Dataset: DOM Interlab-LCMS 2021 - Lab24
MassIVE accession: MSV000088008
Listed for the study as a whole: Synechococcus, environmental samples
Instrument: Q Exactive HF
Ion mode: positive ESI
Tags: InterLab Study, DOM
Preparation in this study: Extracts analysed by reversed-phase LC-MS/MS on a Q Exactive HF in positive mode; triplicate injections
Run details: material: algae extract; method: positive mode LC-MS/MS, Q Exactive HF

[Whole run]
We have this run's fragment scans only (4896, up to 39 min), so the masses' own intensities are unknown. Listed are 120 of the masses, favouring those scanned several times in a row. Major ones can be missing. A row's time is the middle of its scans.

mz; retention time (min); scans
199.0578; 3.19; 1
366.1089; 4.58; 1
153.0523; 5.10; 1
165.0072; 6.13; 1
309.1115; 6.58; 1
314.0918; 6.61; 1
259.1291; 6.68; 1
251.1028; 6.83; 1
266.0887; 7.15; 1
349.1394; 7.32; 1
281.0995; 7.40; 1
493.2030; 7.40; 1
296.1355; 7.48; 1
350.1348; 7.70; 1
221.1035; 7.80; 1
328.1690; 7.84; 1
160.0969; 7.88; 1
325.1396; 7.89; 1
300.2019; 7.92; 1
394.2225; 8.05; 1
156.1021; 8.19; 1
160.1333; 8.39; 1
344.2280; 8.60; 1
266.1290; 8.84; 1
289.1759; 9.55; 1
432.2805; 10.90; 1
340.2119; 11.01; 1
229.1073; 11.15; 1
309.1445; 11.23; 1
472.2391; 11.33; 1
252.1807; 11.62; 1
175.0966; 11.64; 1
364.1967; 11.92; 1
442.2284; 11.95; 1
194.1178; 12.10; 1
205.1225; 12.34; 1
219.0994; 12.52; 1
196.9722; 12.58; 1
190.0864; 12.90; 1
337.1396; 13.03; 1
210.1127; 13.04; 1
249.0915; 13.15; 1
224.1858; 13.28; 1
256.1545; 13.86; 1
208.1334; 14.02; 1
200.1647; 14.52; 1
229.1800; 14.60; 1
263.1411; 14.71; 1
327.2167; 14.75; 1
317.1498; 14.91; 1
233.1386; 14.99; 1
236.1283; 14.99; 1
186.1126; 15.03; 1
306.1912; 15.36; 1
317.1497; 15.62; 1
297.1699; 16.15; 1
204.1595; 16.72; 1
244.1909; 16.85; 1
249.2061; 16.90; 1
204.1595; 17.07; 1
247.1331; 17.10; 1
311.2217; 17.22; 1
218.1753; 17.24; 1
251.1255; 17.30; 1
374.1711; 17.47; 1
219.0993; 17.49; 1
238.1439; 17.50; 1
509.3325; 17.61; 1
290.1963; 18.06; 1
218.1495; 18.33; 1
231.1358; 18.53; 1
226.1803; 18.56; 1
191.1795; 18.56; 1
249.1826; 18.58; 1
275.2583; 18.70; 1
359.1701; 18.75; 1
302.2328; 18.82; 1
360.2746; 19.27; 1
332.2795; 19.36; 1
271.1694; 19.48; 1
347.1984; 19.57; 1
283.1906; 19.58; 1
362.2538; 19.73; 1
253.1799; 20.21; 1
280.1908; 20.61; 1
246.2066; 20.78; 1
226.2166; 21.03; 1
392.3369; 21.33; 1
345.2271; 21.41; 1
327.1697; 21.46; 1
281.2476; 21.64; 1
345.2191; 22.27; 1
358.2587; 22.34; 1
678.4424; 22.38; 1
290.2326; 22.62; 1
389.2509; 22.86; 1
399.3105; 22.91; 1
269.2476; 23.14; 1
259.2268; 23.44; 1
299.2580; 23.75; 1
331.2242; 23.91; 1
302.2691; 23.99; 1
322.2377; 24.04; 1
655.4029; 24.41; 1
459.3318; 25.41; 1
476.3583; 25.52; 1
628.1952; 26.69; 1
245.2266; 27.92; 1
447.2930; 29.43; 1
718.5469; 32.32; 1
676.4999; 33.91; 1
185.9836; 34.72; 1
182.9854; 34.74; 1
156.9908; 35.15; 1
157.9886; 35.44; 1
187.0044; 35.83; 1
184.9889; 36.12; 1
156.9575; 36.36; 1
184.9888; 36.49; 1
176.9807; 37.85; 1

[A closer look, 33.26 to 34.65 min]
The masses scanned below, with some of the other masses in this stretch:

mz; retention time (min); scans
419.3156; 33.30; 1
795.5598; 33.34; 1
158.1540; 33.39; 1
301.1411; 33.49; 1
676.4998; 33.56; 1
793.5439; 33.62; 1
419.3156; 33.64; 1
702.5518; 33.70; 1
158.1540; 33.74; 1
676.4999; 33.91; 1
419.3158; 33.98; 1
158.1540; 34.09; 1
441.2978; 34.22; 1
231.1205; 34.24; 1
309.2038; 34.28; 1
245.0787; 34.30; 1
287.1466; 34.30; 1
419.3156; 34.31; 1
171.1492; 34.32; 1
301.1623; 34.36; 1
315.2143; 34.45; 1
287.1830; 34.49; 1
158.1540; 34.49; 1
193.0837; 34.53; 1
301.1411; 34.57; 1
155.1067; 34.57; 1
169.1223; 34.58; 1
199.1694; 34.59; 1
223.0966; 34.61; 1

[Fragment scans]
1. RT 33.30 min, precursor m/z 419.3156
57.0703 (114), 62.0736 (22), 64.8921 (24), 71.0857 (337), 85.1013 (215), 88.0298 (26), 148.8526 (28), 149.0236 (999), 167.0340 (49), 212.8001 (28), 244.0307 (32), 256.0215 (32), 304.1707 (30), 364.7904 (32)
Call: Tentative formulas, best first: C26H43O4+ 0.81. Top candidate: [M+H]+ of C26H42O4. Under C26H43O4+: peaks explained: 167.0340 C8H7O4+, 149.0236 C8H5O3+, 85.1013 C6H13+, 71.0857 C5H11+, 57.0703 C4H9+. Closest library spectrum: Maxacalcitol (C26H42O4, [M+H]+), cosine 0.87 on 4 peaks; too weak to name it.

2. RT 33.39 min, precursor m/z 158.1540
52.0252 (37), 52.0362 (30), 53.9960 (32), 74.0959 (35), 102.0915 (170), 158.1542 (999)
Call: C9H20NO+; most likely C9H19NO as [M+H]+. No structure assigned. Confidence 0.92.
Structure candidates for C9H19NO [M+H]+, most likely first:
N-(2-methylpropyl)pentanamide, CCCCC(=O)NCC(C)C: 9%
3-methyl-N-(2-methylpropyl)butanamide, CC(C)CNC(=O)CC(C)C: 3%
other: 88%
Peak assignments:
158.1542 C9H20NO+ precursor
102.0915 C5H12NO+ (loss of C4H8)
74.0959 C4H12N+ (loss of C5H8O)

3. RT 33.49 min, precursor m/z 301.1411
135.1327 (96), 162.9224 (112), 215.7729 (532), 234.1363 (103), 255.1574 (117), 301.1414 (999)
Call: Composition C16H22NaO4+; not identified further. Another ion of the same compound would help confirm this.

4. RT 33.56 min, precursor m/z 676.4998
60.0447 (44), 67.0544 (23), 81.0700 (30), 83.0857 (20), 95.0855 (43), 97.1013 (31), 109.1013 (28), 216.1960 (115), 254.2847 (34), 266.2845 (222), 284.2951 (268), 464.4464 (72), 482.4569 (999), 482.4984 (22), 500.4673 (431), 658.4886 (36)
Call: C36H70NO10+; most likely C36H69NO10 as [M+H]+. No structure assigned. Confidence 0.96.
Structure candidates for C36H69NO10 [M+H]+, most likely first:
CCCCCCCCCCCCCCCC(O)C(COC1OC(C(=O)O)C(O)C(O)C1O)NC(=O)C(O)CCCCCCCCCC (in silico): 19%
other: 81%
Peak assignments:
500.4673 C30H62NO4+ (loss of C6H8O6)
482.4569 C30H60NO3+ (loss of C6H10O7)
464.4464 C30H58NO2+
284.2951 C18H38NO+
266.2845 C18H36N+
216.1960 C12H26NO2+
95.0855 C7H11+
60.0447 C2H6NO+

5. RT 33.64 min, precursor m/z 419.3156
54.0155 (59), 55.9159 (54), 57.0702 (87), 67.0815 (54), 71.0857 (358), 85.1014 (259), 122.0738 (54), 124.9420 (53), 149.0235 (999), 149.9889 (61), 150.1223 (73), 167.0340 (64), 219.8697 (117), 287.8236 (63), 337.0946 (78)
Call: Tentative formulas, best first: C26H43O4+ 0.75. Top candidate: [M+H]+ of C26H42O4. Under C26H43O4+: fragments: 167.0340 C8H7O4+, 149.0235 C8H5O3+, 85.1014 C6H13+, 71.0857 C5H11+, 57.0702 C4H9+. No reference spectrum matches.

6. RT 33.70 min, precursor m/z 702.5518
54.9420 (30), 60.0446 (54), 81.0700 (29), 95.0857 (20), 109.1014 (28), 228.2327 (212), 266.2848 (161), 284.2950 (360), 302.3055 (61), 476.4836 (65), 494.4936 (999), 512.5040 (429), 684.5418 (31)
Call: C39H76NO9+; most likely C39H75NO9 as [M+H]+. No structure assigned. Confidence 0.85.
Peak assignments:
512.5040 C32H66NO3+ (loss of C7H10O6)
494.4936 C32H64NO2+
476.4836 C32H62NO+
302.3055 C18H40NO2+
284.2950 C18H38NO+
266.2848 C18H36N+
228.2327 C14H30NO+
60.0446 C2H6NO+

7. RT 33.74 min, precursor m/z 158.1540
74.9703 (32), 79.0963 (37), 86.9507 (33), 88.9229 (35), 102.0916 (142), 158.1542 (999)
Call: C9H20NO+; most likely C9H19NO as [M+H]+. No structure assigned. Confidence 0.91.
Peak assignments:
158.1542 C9H20NO+ precursor
102.0916 C5H12NO+ (loss of C4H8)

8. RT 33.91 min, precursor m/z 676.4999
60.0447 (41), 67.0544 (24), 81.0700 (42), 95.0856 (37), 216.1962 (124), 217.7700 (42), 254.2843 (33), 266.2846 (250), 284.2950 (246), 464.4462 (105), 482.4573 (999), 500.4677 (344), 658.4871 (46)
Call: C36H70NO10+; most likely C36H69NO10 as [M+H]+. No structure assigned. Confidence 0.96.
Structure candidates for C36H69NO10 [M+H]+, most likely first:
CCCCCCCCCCCCCCCC(O)C(COC1OC(C(=O)O)C(O)C(O)C1O)NC(=O)C(O)CCCCCCCCCC (in silico): 19%
other: 81%
Peak assignments:
500.4677 C30H62NO4+ (loss of C6H8O6)
482.4573 C30H60NO3+ (loss of C6H10O7)
464.4462 C30H58NO2+
284.2950 C18H38NO+
266.2846 C18H36N+
216.1962 C12H26NO2+
81.0700 C6H9+
60.0447 C2H6NO+

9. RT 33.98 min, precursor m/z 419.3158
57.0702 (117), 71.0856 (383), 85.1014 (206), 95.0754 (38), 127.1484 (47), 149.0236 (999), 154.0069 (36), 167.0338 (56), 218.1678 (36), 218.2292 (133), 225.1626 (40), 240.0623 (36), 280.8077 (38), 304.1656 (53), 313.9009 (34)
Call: Tentative formulas, best first: C26H43O4+ 0.82. Top candidate: [M+H]+ of C26H42O4. Under C26H43O4+: assigned product ions: 167.0338 C8H7O4+, 149.0236 C8H5O3+, 127.1484 C9H19+, 85.1014 C6H13+, 71.0856 C5H11+, 57.0702 C4H9+. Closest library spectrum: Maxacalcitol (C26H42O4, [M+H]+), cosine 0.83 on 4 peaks; too weak to name it.

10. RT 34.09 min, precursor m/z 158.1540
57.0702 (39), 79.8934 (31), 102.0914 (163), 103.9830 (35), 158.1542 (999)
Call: C9H20NO+; most likely C9H19NO as [M+H]+. No structure assigned. Confidence 0.94.
Peak assignments:
158.1542 C9H20NO+ precursor
102.0914 C5H12NO+ (loss of C4H8)
57.0702 C4H9+ (loss of C5H11NO)

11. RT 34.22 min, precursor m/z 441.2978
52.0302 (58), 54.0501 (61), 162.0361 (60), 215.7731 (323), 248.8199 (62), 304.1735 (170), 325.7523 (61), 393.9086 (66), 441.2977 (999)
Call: Composition C26H42NaO4+; not identified further. Another ion of the same compound would help confirm this.

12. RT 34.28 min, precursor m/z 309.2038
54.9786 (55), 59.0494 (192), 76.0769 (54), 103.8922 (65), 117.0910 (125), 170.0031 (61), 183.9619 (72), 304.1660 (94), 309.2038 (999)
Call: C16H30NaO4+; most likely C16H30O4 as [M+Na]+. No structure assigned. Another ion of the same compound would help confirm this. Confidence 0.72.
Peak assignments:
309.2038 C16H30NaO4+ precursor
117.0910 C6H13O2+ (loss of C10H17NaO2)
59.0494 C3H7O+
54.9786 NaO2+

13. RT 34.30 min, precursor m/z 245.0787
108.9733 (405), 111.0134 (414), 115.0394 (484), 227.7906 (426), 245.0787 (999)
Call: Composition C12H14NaO4+; not identified further. Another ion of the same compound would help confirm this.

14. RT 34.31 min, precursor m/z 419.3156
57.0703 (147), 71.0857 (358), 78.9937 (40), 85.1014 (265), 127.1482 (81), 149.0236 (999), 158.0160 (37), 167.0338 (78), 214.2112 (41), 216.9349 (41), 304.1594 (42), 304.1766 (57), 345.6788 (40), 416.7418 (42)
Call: Tentative formulas, best first: C26H43O4+ 0.88. Under C26H43O4+: assigned ions: 167.0338 C8H7O4+, 149.0236 C8H5O3+, 127.1482 C9H19+, 85.1014 C6H13+, 71.0857 C5H11+, 57.0703 C4H9+. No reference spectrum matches. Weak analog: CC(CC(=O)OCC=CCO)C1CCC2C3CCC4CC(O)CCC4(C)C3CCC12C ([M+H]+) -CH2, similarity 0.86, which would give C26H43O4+.

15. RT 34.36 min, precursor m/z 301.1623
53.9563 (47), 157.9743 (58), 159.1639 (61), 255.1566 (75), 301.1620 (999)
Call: Tentative composition C13H26NaO6+.

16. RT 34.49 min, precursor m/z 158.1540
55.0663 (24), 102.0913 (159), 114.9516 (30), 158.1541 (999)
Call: C9H20NO+; most likely C9H19NO as [M+H]+. No structure assigned. Confidence 0.94.
Peak assignments:
158.1541 C9H20NO+ precursor
102.0913 C5H12NO+ (loss of C4H8)

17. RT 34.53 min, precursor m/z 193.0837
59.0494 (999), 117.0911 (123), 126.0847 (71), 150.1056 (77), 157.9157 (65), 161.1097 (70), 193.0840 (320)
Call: Tentative composition C9H14NaO3+. Another ion of the same compound would help confirm this. Confidence 0.76.
Peak assignments:
193.0840 C9H14NaO3+ precursor
117.0911 C6H13O2+ (loss of C3HNaO)
59.0494 C3H7O+ (loss of C6H7NaO2)

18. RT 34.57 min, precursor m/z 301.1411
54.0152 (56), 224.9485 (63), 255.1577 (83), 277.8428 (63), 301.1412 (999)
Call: Composition C16H22NaO4+; not identified further. Another ion of the same compound would help confirm this.

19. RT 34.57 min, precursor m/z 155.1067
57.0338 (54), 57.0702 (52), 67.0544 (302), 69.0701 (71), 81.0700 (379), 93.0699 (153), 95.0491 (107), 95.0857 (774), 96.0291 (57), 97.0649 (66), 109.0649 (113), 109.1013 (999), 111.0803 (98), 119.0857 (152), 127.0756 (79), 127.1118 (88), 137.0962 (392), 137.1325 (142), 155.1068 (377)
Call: C9H15O2+; most likely C9H14O2 as [M+H]+. No structure assigned. Confidence 0.81.
Structure candidates for C9H14O2 [M+H]+, most likely first:
5-pent-1-enyloxolan-2-one, CCCC=CC1CCC(=O)O1: 10%
other: 90%
Peak assignments:
155.1068 C9H15O2+ precursor
137.0962 C9H13O+ (loss of H2O)
127.1118 C8H15O+ (loss of CO)
127.0756 C7H11O2+ (loss of C2H4)
119.0857 C9H11+ (loss of 2 H2O)
111.0803 C7H11O+ (loss of C2H4O)
109.1013 C8H13+ (loss of CH2O2)
109.0649 C7H9O+ (loss of C2H6O)
97.0649 C6H9O+ (loss of C3H6O)
95.0857 C7H11+ (loss of C2H4O2)
95.0491 C6H7O+ (loss of C3H8O)
93.0699 C7H9+ (loss of C2H6O2)
81.0700 C6H9+ (loss of C3H6O2)
69.0701 C5H9+ (loss of C4H6O2)
67.0544 C5H7+ (loss of C4H8O2)
57.0702 C4H9+ (loss of C5H6O2)
57.0338 C3H5O+ (loss of C6H10O)

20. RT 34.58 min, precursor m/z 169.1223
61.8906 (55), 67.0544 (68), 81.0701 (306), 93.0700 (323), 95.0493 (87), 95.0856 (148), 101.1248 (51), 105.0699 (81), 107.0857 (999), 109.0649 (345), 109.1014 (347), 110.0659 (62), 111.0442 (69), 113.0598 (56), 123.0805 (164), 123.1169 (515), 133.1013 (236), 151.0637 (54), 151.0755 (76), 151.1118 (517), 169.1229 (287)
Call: C10H17O2+; most likely C10H16O2 as [M+H]+. No structure assigned. Confidence 0.95.
Peak assignments:
169.1229 C10H17O2+ precursor
151.1118 C10H15O+ (loss of H2O)
133.1013 C10H13+ (loss of 2 H2O)
123.1169 C9H15+ (loss of CH2O2)
123.0805 C8H11O+ (loss of C2H6O)
113.0598 C6H9O2+ (loss of C4H8)
111.0442 C6H7O2+ (loss of C4H10)
109.1014 C8H13+ (loss of C2H4O2)
109.0649 C7H9O+ (loss of C3H8O)
107.0857 C8H11+ (loss of C2H6O2)
105.0699 C8H9+
95.0856 C7H11+ (loss of C3H6O2)
95.0493 C6H7O+ (loss of C4H10O)
93.0700 C7H9+ (loss of C3H8O2)
81.0701 C6H9+ (loss of C4H8O2)
67.0544 C5H7+ (loss of C5H10O2)

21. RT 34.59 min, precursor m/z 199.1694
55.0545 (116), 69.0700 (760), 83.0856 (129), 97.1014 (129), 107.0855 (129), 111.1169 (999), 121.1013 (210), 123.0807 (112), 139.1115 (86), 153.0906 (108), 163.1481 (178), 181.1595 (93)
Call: Composition C12H23O2+; not identified further. Confidence 1.00.
Peak assignments:
181.1595 C12H21O+ (loss of H2O)
163.1481 C12H19+ (loss of 2 H2O)
139.1115 C9H15O+ (loss of C3H8O)
111.1169 C8H15+ (loss of C4H8O2)
107.0855 C8H11+
97.1014 C7H13+ (loss of C5H10O2)
83.0856 C6H11+ (loss of C6H12O2)
69.0700 C5H9+ (loss of C7H14O2)
55.0545 C4H7+ (loss of C8H16O2)

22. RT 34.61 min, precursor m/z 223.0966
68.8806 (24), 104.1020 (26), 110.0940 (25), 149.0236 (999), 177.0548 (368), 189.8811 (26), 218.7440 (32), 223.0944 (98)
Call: Tentatively Diethyl phthalate, CCOC(=O)c1ccccc1C(=O)OCC (C12H14O4, [M+H]+). Confidence 0.65.
Structure candidates for C12H14O4 [M+H]+, most likely first:
Diethyl phthalate, CCOC(=O)c1ccccc1C(=O)OCC: 65%
other: 35%
Peak assignments:
223.0944 C12H15O4+ precursor
177.0548 C10H9O3+ (loss of C2H6O)
149.0236 C8H5O3+ (loss of C4H10O)

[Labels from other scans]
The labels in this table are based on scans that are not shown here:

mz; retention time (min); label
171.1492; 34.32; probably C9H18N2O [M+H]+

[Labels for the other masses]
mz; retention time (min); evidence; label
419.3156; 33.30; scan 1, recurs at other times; no label (perhaps background, or a peak's tail)
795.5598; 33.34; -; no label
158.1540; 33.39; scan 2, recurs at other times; probably C9H19NO [M+H]+ (perhaps background, or a peak's tail)
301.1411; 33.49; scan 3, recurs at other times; probably C16H22NaO4+ (perhaps background, or a peak's tail)
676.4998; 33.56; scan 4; probably C36H69NO10 [M+H]+
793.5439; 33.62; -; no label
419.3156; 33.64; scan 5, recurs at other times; no label (perhaps background, or a peak's tail)
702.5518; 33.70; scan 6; probably C39H75NO9 [M+H]+
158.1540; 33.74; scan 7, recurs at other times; probably C9H19NO [M+H]+ (perhaps background, or a peak's tail)
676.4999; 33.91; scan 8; probably C36H69NO10 [M+H]+
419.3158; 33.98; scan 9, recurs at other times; no label (perhaps background, or a peak's tail)
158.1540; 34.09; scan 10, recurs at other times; probably C9H19NO [M+H]+ (perhaps background, or a peak's tail)
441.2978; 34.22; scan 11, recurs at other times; probably C26H42NaO4+ (perhaps background, or a peak's tail)
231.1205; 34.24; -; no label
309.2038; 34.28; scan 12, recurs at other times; probably C16H30O4 [M+Na]+ (perhaps background, or a peak's tail)
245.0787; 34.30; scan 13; probably C12H14NaO4+
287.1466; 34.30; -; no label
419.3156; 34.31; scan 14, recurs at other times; no label (perhaps background, or a peak's tail)
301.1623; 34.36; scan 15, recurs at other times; tentatively C13H26NaO6+ (perhaps background, or a peak's tail)
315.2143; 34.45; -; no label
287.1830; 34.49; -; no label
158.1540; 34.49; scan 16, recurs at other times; probably C9H19NO [M+H]+ (perhaps background, or a peak's tail)
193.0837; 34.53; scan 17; tentatively C9H14NaO3+
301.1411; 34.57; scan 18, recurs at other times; probably C16H22NaO4+ (perhaps background, or a peak's tail)
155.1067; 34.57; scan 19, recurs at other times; probably C9H14O2 [M+H]+ (perhaps background, or a peak's tail)
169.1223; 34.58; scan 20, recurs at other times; probably C10H16O2 [M+H]+ (perhaps background, or a peak's tail)
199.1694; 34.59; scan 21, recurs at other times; C12H23O2+ (perhaps background, or a peak's tail)
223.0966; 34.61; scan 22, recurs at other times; tentatively Diethyl phthalate, C12H14O4 [M+H]+, usually a lab contaminant (perhaps background, or a peak's tail)